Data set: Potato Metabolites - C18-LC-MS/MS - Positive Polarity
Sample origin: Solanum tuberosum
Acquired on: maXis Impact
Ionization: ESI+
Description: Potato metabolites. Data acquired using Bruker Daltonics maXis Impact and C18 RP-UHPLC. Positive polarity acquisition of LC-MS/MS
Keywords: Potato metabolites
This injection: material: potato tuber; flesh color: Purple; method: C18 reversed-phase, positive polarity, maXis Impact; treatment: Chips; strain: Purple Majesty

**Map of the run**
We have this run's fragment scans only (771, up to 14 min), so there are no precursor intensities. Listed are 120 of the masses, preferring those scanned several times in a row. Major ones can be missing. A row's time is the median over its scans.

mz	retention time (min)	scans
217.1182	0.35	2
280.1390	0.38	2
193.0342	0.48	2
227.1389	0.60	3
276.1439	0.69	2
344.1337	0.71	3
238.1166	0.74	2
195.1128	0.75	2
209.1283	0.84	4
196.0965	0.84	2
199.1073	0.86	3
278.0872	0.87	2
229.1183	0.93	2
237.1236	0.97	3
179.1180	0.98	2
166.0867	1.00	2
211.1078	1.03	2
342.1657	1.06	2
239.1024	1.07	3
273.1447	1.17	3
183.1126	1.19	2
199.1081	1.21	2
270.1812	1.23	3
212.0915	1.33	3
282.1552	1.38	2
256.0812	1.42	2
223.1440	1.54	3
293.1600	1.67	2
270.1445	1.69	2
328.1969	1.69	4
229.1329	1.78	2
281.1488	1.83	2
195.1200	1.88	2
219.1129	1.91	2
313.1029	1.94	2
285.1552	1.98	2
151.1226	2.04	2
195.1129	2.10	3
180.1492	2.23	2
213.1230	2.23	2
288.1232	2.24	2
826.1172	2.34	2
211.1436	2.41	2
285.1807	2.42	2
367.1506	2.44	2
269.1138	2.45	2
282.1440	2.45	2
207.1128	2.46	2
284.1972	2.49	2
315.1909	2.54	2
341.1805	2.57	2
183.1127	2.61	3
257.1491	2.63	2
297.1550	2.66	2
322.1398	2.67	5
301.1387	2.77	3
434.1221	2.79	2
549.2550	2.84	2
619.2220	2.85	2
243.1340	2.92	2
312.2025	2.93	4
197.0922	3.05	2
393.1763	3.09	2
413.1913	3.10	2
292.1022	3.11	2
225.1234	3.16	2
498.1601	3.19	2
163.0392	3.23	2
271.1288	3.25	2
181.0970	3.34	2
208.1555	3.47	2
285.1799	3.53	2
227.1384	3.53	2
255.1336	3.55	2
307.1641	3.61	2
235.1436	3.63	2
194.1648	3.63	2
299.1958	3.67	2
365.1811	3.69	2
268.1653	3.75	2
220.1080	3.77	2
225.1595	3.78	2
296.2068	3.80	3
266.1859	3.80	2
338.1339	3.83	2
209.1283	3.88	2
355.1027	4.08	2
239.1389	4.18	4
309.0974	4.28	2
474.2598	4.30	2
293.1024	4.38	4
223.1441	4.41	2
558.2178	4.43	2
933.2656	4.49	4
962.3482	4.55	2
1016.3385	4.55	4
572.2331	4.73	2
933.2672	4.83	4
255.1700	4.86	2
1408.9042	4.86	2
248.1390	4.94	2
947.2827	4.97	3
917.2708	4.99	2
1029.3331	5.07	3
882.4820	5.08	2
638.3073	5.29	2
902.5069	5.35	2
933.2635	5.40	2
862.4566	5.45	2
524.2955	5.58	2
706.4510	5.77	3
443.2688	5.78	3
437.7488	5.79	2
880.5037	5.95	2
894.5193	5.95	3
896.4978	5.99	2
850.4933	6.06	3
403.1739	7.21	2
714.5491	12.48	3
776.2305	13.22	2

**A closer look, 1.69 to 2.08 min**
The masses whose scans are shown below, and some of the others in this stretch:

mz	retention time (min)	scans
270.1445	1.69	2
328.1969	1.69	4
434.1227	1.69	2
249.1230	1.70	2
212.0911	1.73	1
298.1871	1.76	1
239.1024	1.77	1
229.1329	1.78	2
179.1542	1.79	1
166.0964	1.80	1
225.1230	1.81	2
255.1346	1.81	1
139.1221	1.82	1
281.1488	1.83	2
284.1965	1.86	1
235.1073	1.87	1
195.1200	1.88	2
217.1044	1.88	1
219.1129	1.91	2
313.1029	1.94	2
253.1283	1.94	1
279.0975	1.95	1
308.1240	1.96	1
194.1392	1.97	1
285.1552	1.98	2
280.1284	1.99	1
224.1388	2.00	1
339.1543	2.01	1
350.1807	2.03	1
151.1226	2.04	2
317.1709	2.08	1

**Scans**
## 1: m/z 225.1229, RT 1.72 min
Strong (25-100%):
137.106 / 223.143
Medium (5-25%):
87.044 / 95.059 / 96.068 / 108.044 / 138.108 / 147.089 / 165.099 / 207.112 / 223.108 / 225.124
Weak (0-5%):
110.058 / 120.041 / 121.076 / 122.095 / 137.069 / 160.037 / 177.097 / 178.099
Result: C11H17N2O3+; most likely C11H16N2O3 as [M+H]+. No structure assigned. (p = 0.81).
Peak formulas, by exact mass: 87.044 C4H7O2+ (loss of C7H10N2O) | 108.044 C6H6NO+ (loss of C5H11NO2) | 121.076 C7H9N2+ (loss of C4H8O3) | 137.106 C8H13N2+ (loss of C3H4O3) | 207.112 C11H15N2O2+ (loss of H2O) | 225.124 C11H17N2O3+ (precursor)

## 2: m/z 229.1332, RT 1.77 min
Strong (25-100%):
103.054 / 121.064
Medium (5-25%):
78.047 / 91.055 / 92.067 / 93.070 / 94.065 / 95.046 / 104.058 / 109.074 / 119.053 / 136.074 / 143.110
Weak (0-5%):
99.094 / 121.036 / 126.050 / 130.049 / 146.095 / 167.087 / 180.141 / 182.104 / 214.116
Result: C14H17N2O+; most likely C14H16N2O as [M+H]+. No structure assigned. (p = 0.91).
Peak formulas, by exact mass: 91.055 C7H7+ (loss of C7H10N2O) | 93.070 C7H9+ (loss of C7H8N2O) | 94.065 C6H8N+ (loss of C8H9NO) | 103.054 C8H7+ (loss of C6H10N2O) | 121.064 C8H9O+ (loss of C6H8N2) | 146.095 C10H12N+ (loss of C4H5NO)
Candidates for C14H16N2O [M+H]+, with the chance of each: 4-[2-(pyridin-2-ylmethylamino)ethyl]phenol, Oc1ccc(CCNCc2ccccn2)cc1: 7% | 4-[2-(pyridin-4-ylmethylamino)ethyl]phenol, Oc1ccc(CCNCc2ccncc2)cc1: 7% | other: 86%

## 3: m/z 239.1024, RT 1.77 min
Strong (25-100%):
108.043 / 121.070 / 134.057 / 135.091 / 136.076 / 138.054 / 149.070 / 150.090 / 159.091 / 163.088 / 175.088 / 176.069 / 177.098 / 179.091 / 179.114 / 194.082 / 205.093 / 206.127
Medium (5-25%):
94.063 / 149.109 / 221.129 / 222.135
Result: C11H15N2O4+; most likely C11H14N2O4 as [M+H]+. No structure assigned.

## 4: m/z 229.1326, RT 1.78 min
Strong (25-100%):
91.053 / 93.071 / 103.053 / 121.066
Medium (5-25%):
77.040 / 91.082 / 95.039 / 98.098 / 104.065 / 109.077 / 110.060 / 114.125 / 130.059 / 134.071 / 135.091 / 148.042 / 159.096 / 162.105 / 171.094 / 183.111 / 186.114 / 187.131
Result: Ion formula probably C14H17N2O+. (p = 0.63).
Peak formulas, by exact mass: 91.053 C7H7+ (loss of C7H10N2O) | 93.071 C7H9+ (loss of C7H8N2O) | 103.053 C8H7+ (loss of C6H10N2O) | 110.060 C6H8NO+ (loss of C8H9N) | 121.066 C8H9O+ (loss of C6H8N2) | 135.091 C8H11N2+ (loss of C6H6O)
Candidates for C14H16N2O [M+H]+, with the chance of each: 4-[2-(pyridin-4-ylmethylamino)ethyl]phenol, Oc1ccc(CCNCc2ccncc2)cc1: 14% | 4-[2-(pyridin-2-ylmethylamino)ethyl]phenol, Oc1ccc(CCNCc2ccccn2)cc1: 9% | other: 77%

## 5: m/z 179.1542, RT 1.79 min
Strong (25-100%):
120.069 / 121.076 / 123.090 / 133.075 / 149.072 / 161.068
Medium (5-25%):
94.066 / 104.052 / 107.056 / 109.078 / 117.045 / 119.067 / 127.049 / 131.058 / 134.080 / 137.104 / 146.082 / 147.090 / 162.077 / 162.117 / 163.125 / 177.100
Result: C11H19N2+; most likely C11H18N2 as [M+H]+. No structure assigned. Some main peaks are unassigned, so the spectrum may be mixed.

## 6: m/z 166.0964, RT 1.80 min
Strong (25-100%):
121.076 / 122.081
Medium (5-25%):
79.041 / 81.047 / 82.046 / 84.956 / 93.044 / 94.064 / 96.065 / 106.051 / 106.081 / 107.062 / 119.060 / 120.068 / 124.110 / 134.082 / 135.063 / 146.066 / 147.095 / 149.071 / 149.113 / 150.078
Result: Ion formula probably C8H12N3O+. A better scan would help confirm this. (p = 0.70).
Peak formulas, by exact mass: 93.044 C5H5N2+ (loss of C3H7NO) | 94.064 C6H8N+ (loss of C2H4N2O) | 119.060 C7H7N2+ (loss of CH5NO) | 120.068 C7H8N2+• | 121.076 C7H9N2+ (loss of CH3NO) | 149.071 C8H9N2O+ (loss of NH3)

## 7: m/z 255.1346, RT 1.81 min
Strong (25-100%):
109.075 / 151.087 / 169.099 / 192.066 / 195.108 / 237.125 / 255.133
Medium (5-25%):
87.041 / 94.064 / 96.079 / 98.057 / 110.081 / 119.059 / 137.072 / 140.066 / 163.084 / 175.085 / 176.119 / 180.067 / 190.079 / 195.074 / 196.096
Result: Ion formula probably C12H19N2O4+. (p = 0.58).
Peak formulas, by exact mass: 94.064 C6H8N+ (loss of C6H11NO4) | 109.075 C6H9N2+ (loss of C6H10O4) | 151.087 C8H11N2O+ (loss of C4H8O3) | 180.067 C9H10NO3+ (loss of C3H9NO) | 192.066 C10H10NO3+ | 196.096 C10H14NO3+ (loss of C2H5NO) | 237.125 C12H17N2O3+ (loss of H2O) | 255.133 C12H19N2O4+ (precursor)

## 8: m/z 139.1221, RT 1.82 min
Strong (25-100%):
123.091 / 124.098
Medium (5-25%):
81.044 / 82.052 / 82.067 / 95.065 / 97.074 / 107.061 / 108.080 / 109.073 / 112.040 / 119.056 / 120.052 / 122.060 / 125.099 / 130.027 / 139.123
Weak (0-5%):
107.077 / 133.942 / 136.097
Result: Ion formula probably C8H15N2+. This spectrum alone may not be enough to confirm it. (p = 0.64).
Peak formulas, by exact mass: 81.044 C4H5N2+ (loss of C4H10) | 108.080 C7H10N+ (loss of CH5N) | 123.091 C7H11N2+ (loss of CH4) | 139.123 C8H15N2+ (precursor)

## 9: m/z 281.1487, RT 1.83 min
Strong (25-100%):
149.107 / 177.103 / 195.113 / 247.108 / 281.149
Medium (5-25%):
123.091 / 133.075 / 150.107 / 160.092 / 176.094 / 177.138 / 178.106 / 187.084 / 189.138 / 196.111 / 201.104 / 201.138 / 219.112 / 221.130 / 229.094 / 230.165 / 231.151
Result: Ion formula probably C14H21N2O4+. A better scan would help confirm this. (p = 0.68).
Peak formulas, by exact mass: 123.091 C7H11N2+ (loss of C7H10O4) | 133.075 C8H9N2+ (loss of C6H12O4) | 149.107 C9H13N2+ (loss of C5H8O4) | 176.094 C10H12N2O+• | 177.103 C10H13N2O+ (loss of C4H8O3) | 177.138 C11H17N2+ (loss of C3H4O4) | 189.138 C12H17N2+ (loss of C2H4O4) | 195.113 C10H15N2O2+ (loss of C4H6O2) | 201.138 C13H17N2+ (loss of CH4O4) | 219.112 C12H15N2O2+ (loss of C2H6O2) | 247.108 C13H15N2O3+ | 281.149 C14H21N2O4+ (precursor)
Candidates for C14H20N2O4 [M+H]+, with the chance of each: 2-(4-aminopentanoylamino)-3-(4-hydroxyphenyl)propanoic acid, CC(N)CCC(=O)NC(Cc1ccc(O)cc1)C(=O)O: 5% | 2-(3-aminopentanoylamino)-3-(4-hydroxyphenyl)propanoic acid, CCC(N)CC(=O)NC(Cc1ccc(O)cc1)C(=O)O: 3% | CC(C)(N)CC(=O)NC(Cc1ccc(O)cc1)C(=O)O: 3% | other: 89%

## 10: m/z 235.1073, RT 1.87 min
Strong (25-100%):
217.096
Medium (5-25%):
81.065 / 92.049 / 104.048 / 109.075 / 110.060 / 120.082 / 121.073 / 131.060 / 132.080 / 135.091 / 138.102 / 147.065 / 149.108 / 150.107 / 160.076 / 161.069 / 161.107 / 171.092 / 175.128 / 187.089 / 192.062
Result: [M+H]+ of C12H14N2O3; best candidate, uncertain: RH-1, CC1=C(N2CC2)C(=O)C(CO)=C(N2CC2)C1=O. (p = 0.50).
Peak formulas, by exact mass: 92.049 C6H6N+ (loss of C6H9NO3) | 109.075 C6H9N2+ (loss of C6H6O3) | 110.060 C6H8NO+ (loss of C6H7NO2) | 131.060 C8H7N2+ (loss of C4H8O3) | 132.080 C9H10N+ (loss of C3H5NO3) | 135.091 C8H11N2+ (loss of C4H4O3) | 149.108 C9H13N2+ (loss of C3H2O3) | 160.076 C10H10NO+ (loss of C2H5NO2) | 161.107 C10H13N2+ (loss of C2H2O3) | 171.092 C11H11N2+ (loss of CH2O2 + H2O) | 217.096 C12H13N2O2+ (loss of H2O)
Candidates for C12H14N2O3 [M+H]+, with the chance of each: RH-1, CC1=C(N2CC2)C(=O)C(CO)=C(N2CC2)C1=O: 50% | CN1C=C(CO)C2C(=O)C(N3CC3)=CC(=O)C21: 9% | other: 41%

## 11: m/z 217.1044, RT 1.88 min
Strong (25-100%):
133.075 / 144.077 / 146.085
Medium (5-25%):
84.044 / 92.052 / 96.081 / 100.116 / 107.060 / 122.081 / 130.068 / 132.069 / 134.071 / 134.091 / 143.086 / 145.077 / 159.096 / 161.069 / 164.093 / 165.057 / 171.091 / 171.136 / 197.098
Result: Mass differences fit HF to 197.098. Low-mass fragments fit 143.086 C11H11+, 107.060 C6H7N2+, 96.081 C6H10N+.

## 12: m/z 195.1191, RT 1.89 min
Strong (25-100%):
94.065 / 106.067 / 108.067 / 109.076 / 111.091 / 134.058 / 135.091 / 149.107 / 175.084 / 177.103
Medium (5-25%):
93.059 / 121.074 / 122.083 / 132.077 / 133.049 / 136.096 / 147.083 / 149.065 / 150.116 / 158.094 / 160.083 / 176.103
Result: Mass differences fit H2O + NH3 to 160.083. Low-mass fragments fit 111.091 C6H11N2+.

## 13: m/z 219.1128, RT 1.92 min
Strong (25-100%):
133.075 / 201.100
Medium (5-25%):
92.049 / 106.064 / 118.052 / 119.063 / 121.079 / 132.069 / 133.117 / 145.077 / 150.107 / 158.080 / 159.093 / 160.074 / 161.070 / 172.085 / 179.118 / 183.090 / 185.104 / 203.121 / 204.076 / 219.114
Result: C12H15N2O2+; most likely C12H14N2O2 as [M+H]+. No structure assigned. (p = 0.84).
Peak formulas, by exact mass: 92.049 C6H6N+ (loss of C6H9NO2) | 106.064 C7H8N+ (loss of C5H7NO2) | 118.052 C7H6N2+• | 133.075 C8H9N2+ (loss of C4H6O2) | 145.077 C9H9N2+ (loss of C3H6O2) | 159.093 C10H11N2+ (loss of C2H4O2) | 161.070 C9H9N2O+ (loss of C3H6O) | 183.090 C12H11N2+ (loss of 2 H2O) | 219.114 C12H15N2O2+ (precursor)

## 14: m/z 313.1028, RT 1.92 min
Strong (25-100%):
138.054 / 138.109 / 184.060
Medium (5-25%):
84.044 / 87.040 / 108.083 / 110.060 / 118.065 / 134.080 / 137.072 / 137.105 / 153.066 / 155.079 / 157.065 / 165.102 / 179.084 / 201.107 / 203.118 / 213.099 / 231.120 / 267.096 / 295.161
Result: C13H17N2O7+; most likely C13H16N2O7 as [M+H]+. No structure assigned. A better scan would help confirm this. (p = 0.75).
Peak formulas, by exact mass: 84.044 C4H6NO+ | 110.060 C6H8NO+ | 118.065 C8H8N+ (loss of C5H9NO7) | 134.080 C5H12NO3+ (loss of C8H5NO4) | 137.072 C7H9N2O+ (loss of C6H8O6) | 138.054 C7H8NO2+ (loss of C6H9NO5) | 153.066 C7H9N2O2+ (loss of C6H8O5) | 157.065 C11H9O+ (loss of C2H8N2O6) | 165.102 C9H13N2O+ (loss of C4H4O6) | 184.060 C8H10NO4+ (loss of C5H7NO3) | 213.099 C10H15NO4+• | 267.096 C12H15N2O5+ (loss of CH2O2)
Candidates for C13H16N2O7 [M+H]+, with the chance of each: O=C(Nc1ccccc1)ON=C1OC(CO)C(O)C(O)C1O: 27% | other: 73%

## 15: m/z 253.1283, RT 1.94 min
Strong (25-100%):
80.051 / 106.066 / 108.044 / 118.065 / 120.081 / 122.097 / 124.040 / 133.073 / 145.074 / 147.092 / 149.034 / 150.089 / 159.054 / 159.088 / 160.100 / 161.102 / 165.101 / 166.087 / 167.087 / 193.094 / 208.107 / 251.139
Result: Formula candidates: C11H17N4O3+, score 0.10. Mass differences fit CH3NO to 208.107. Low-mass fragments fit 122.097 C8H12N+, 120.081 C8H10N+, 118.065 C8H8N+, 80.051 C5H6N+. Commonly read as 120.081 (phenylalanine immonium), though other structures fit.

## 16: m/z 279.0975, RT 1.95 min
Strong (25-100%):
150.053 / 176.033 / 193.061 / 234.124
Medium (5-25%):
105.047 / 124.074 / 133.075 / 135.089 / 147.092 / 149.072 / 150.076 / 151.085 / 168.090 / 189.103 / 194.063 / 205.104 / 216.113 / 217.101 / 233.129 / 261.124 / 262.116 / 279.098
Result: Ion formula probably C13H15N2O5+. (p = 0.60).
Peak formulas, by exact mass: 124.074 C7H10NO+ (loss of C6H5NO4) | 133.075 C8H9N2+ (loss of C5H6O5) | 147.092 C9H11N2+ (loss of C4H4O5) | 151.085 C8H11N2O+ (loss of C5H4O4) | 176.033 C9H6NO3+ (loss of C4H9NO2) | 189.103 C11H13N2O+ (loss of C2H2O4) | 193.061 C9H9N2O3+ (loss of C4H6O2) | 279.098 C13H15N2O5+ (precursor)

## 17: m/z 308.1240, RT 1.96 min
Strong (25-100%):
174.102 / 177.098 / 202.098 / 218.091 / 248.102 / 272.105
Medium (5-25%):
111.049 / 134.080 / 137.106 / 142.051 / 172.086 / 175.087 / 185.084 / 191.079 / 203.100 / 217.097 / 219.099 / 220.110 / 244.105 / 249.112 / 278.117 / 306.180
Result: Formula candidates: C14H18N3O5+, score 0.47. Mass differences fit C2H4O2 to 248.102. Low-mass fragments fit 134.080 C5H12NO3+.

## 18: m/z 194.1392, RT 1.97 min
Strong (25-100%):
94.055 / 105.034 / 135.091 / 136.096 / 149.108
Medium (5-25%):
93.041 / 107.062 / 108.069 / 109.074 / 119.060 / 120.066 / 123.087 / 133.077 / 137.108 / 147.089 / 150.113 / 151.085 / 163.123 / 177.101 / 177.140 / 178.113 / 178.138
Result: Low-mass fragments fit 163.123 C10H15N2+, 150.113 C6H16NO3+, 137.108 C8H13N2+, 120.066 C4H10NO3+.

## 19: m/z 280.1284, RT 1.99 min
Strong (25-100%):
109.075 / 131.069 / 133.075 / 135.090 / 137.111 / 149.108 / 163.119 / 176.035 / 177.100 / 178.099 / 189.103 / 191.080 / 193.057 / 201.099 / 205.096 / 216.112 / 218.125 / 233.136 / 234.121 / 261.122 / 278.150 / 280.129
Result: Ion formula probably C13H18N3O4+. A better scan would help confirm this. (p = 0.68).
Peak formulas, by exact mass: 109.075 C6H9N2+ (loss of C7H9NO4) | 131.069 C6H11O3+ (loss of C7H7N3O) | 133.075 C8H9N2+ (loss of C5H9NO4) | 149.108 C9H13N2+ (loss of C4H5NO4) | 176.035 C9H6NO3+ (loss of C4H12N2O) | 189.103 C11H13N2O+ (loss of C2H5NO3) | 191.080 C10H11N2O2+ (loss of C3H7NO2) | 205.096 C11H13N2O2+ (loss of C2H5NO2) | 216.112 C12H14N3O+ (loss of CH2O2 + H2O) | 280.129 C13H18N3O4+ (precursor)

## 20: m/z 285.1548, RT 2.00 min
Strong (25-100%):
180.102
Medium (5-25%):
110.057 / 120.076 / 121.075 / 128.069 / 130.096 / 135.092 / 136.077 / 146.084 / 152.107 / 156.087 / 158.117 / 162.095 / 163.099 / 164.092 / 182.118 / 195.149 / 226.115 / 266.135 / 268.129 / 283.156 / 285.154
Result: Best formula C12H20N4O4 as [M+H]+; not identified further.
Peak formulas, by exact mass: 120.076 C3H10N3O2+ (loss of C9H11NO2) | 121.075 C7H9N2+ (loss of C5H12N2O4) | 130.096 C5H12N3O+ (loss of C7H9NO3) | 135.092 C8H11N2+ (loss of C4H10N2O4) | 136.077 C8H10NO+ (loss of C4H11N3O3) | 146.084 C9H10N2+• | 152.107 C9H14NO+ (loss of C3H7N3O3) | 158.117 C8H16NO2+ (loss of C4H5N3O2) | 164.092 C6H14NO4+ (loss of C6H7N3) | 180.102 C10H14NO2+ (loss of C2H7N3O2) | 182.118 C10H16NO2+ (loss of C2H5N3O2) | 195.149 C11H19N2O+ (loss of CH2N2O3) | 268.129 C12H18N3O4+ (loss of NH3) | 285.154 C12H21N4O4+ (precursor)

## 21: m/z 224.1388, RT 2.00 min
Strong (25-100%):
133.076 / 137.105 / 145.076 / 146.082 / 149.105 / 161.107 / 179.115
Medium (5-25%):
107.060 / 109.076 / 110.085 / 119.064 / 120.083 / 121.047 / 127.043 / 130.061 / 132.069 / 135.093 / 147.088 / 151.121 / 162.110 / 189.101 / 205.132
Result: Mass differences fit H2O + NH3 to 189.101, C3H9NO2 to 133.076. Low-mass fragments fit 161.107 C10H13N2+, 133.076 C8H9N2+, 109.076 C6H9N2+, 107.060 C6H7N2+.

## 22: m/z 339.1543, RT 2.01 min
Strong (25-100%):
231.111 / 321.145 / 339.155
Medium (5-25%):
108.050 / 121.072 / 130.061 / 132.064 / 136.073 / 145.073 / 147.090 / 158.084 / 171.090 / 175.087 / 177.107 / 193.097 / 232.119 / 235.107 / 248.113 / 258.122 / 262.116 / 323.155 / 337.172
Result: C16H23N2O6+; most likely C16H22N2O6 as [M+H]+. No structure assigned. A better scan would help confirm this. (p = 0.71).
Peak formulas, by exact mass: 147.090 C9H11N2+ (loss of C7H12O6) | 158.084 C10H10N2+• | 171.090 C11H11N2+ (loss of C5H12O6) | 175.087 C10H11N2O+ (loss of C6H12O5) | 193.097 C10H13N2O2+ (loss of C6H10O4) | 231.111 C13H15N2O2+ (loss of C3H8O4) | 232.119 C10H18NO5+ (loss of C6H5NO) | 235.107 C12H15N2O3+ (loss of C4H8O3) | 248.113 C10H18NO6+ (loss of C6H5N) | 258.122 C11H18N2O5+• | 321.145 C16H21N2O5+ (loss of H2O) | 339.155 C16H23N2O6+ (precursor)

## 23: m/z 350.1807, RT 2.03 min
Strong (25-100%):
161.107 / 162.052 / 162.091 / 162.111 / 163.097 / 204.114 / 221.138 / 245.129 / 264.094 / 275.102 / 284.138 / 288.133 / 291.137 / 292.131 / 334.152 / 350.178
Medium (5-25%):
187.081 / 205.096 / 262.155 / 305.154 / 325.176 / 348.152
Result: Mass differences fit C5H7NO3 to 221.138.

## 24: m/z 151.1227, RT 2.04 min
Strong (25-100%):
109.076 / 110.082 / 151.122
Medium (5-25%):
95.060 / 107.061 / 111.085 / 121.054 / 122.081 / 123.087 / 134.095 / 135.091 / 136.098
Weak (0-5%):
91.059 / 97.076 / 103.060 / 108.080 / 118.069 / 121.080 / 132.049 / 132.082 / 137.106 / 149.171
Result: C9H15N2+; most likely C9H14N2 as [M+H]+. No structure assigned. (p = 0.90).
Peak formulas, by exact mass: 95.060 C5H7N2+ (loss of C4H8) | 97.076 C5H9N2+ (loss of C4H6) | 107.061 C6H7N2+ (loss of C3H8) | 108.080 C7H10N+ (loss of C2H5N) | 109.076 C6H9N2+ (loss of C3H6) | 134.095 C9H12N+ (loss of NH3) | 135.091 C8H11N2+ (loss of CH4) | 151.122 C9H15N2+ (precursor)

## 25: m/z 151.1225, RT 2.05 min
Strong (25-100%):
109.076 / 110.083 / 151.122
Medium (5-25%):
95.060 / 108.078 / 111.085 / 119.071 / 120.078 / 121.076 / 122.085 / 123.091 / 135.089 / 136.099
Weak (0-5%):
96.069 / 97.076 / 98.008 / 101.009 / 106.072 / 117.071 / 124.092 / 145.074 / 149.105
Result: C9H15N2+; most likely C9H14N2 as [M+H]+. No structure assigned. (p = 0.87).
Peak formulas, by exact mass: 95.060 C5H7N2+ (loss of C4H8) | 97.076 C5H9N2+ (loss of C4H6) | 109.076 C6H9N2+ (loss of C3H6) | 121.076 C7H9N2+ (loss of C2H6) | 123.091 C7H11N2+ (loss of C2H4) | 136.099 C8H12N2+• | 151.122 C9H15N2+ (precursor)

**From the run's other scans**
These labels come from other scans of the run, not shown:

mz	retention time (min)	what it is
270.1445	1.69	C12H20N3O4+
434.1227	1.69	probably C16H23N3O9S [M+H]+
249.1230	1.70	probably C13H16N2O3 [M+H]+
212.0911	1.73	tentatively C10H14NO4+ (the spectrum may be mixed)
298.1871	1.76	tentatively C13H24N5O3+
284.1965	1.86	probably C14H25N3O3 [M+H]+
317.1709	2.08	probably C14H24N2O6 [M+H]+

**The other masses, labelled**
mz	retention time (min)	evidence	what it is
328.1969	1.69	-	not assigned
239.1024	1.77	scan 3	probably C11H14N2O4 [M+H]+
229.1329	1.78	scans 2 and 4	probably C14H16N2O [M+H]+
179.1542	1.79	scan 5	probably C11H18N2 [M+H]+ (the spectrum may be mixed)
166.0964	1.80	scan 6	tentatively C8H12N3O+
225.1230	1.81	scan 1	probably C11H16N2O3 [M+H]+
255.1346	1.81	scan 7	tentatively C12H19N2O4+
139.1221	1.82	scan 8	tentatively C8H15N2+
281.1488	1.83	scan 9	tentatively C14H21N2O4+
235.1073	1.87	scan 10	tentatively RH-1, C12H14N2O3 [M+H]+
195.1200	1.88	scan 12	not assigned
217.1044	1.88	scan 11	not assigned
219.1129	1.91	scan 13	probably C12H14N2O2 [M+H]+
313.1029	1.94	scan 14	probably C13H16N2O7 [M+H]+
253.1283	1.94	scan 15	not assigned
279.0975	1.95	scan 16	tentatively C13H15N2O5+
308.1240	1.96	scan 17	not assigned
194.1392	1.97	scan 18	not assigned
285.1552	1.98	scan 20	probably C12H20N4O4 [M+H]+
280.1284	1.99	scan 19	tentatively C13H18N3O4+
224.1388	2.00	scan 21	not assigned
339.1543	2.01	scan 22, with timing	probably C16H22N2O6 [M+H]+, though it may just be [M+Na]+ of the molecule that gives 317.1709 (C14H24N2O6)
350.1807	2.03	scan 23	not assigned
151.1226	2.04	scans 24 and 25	probably C9H14N2 [M+H]+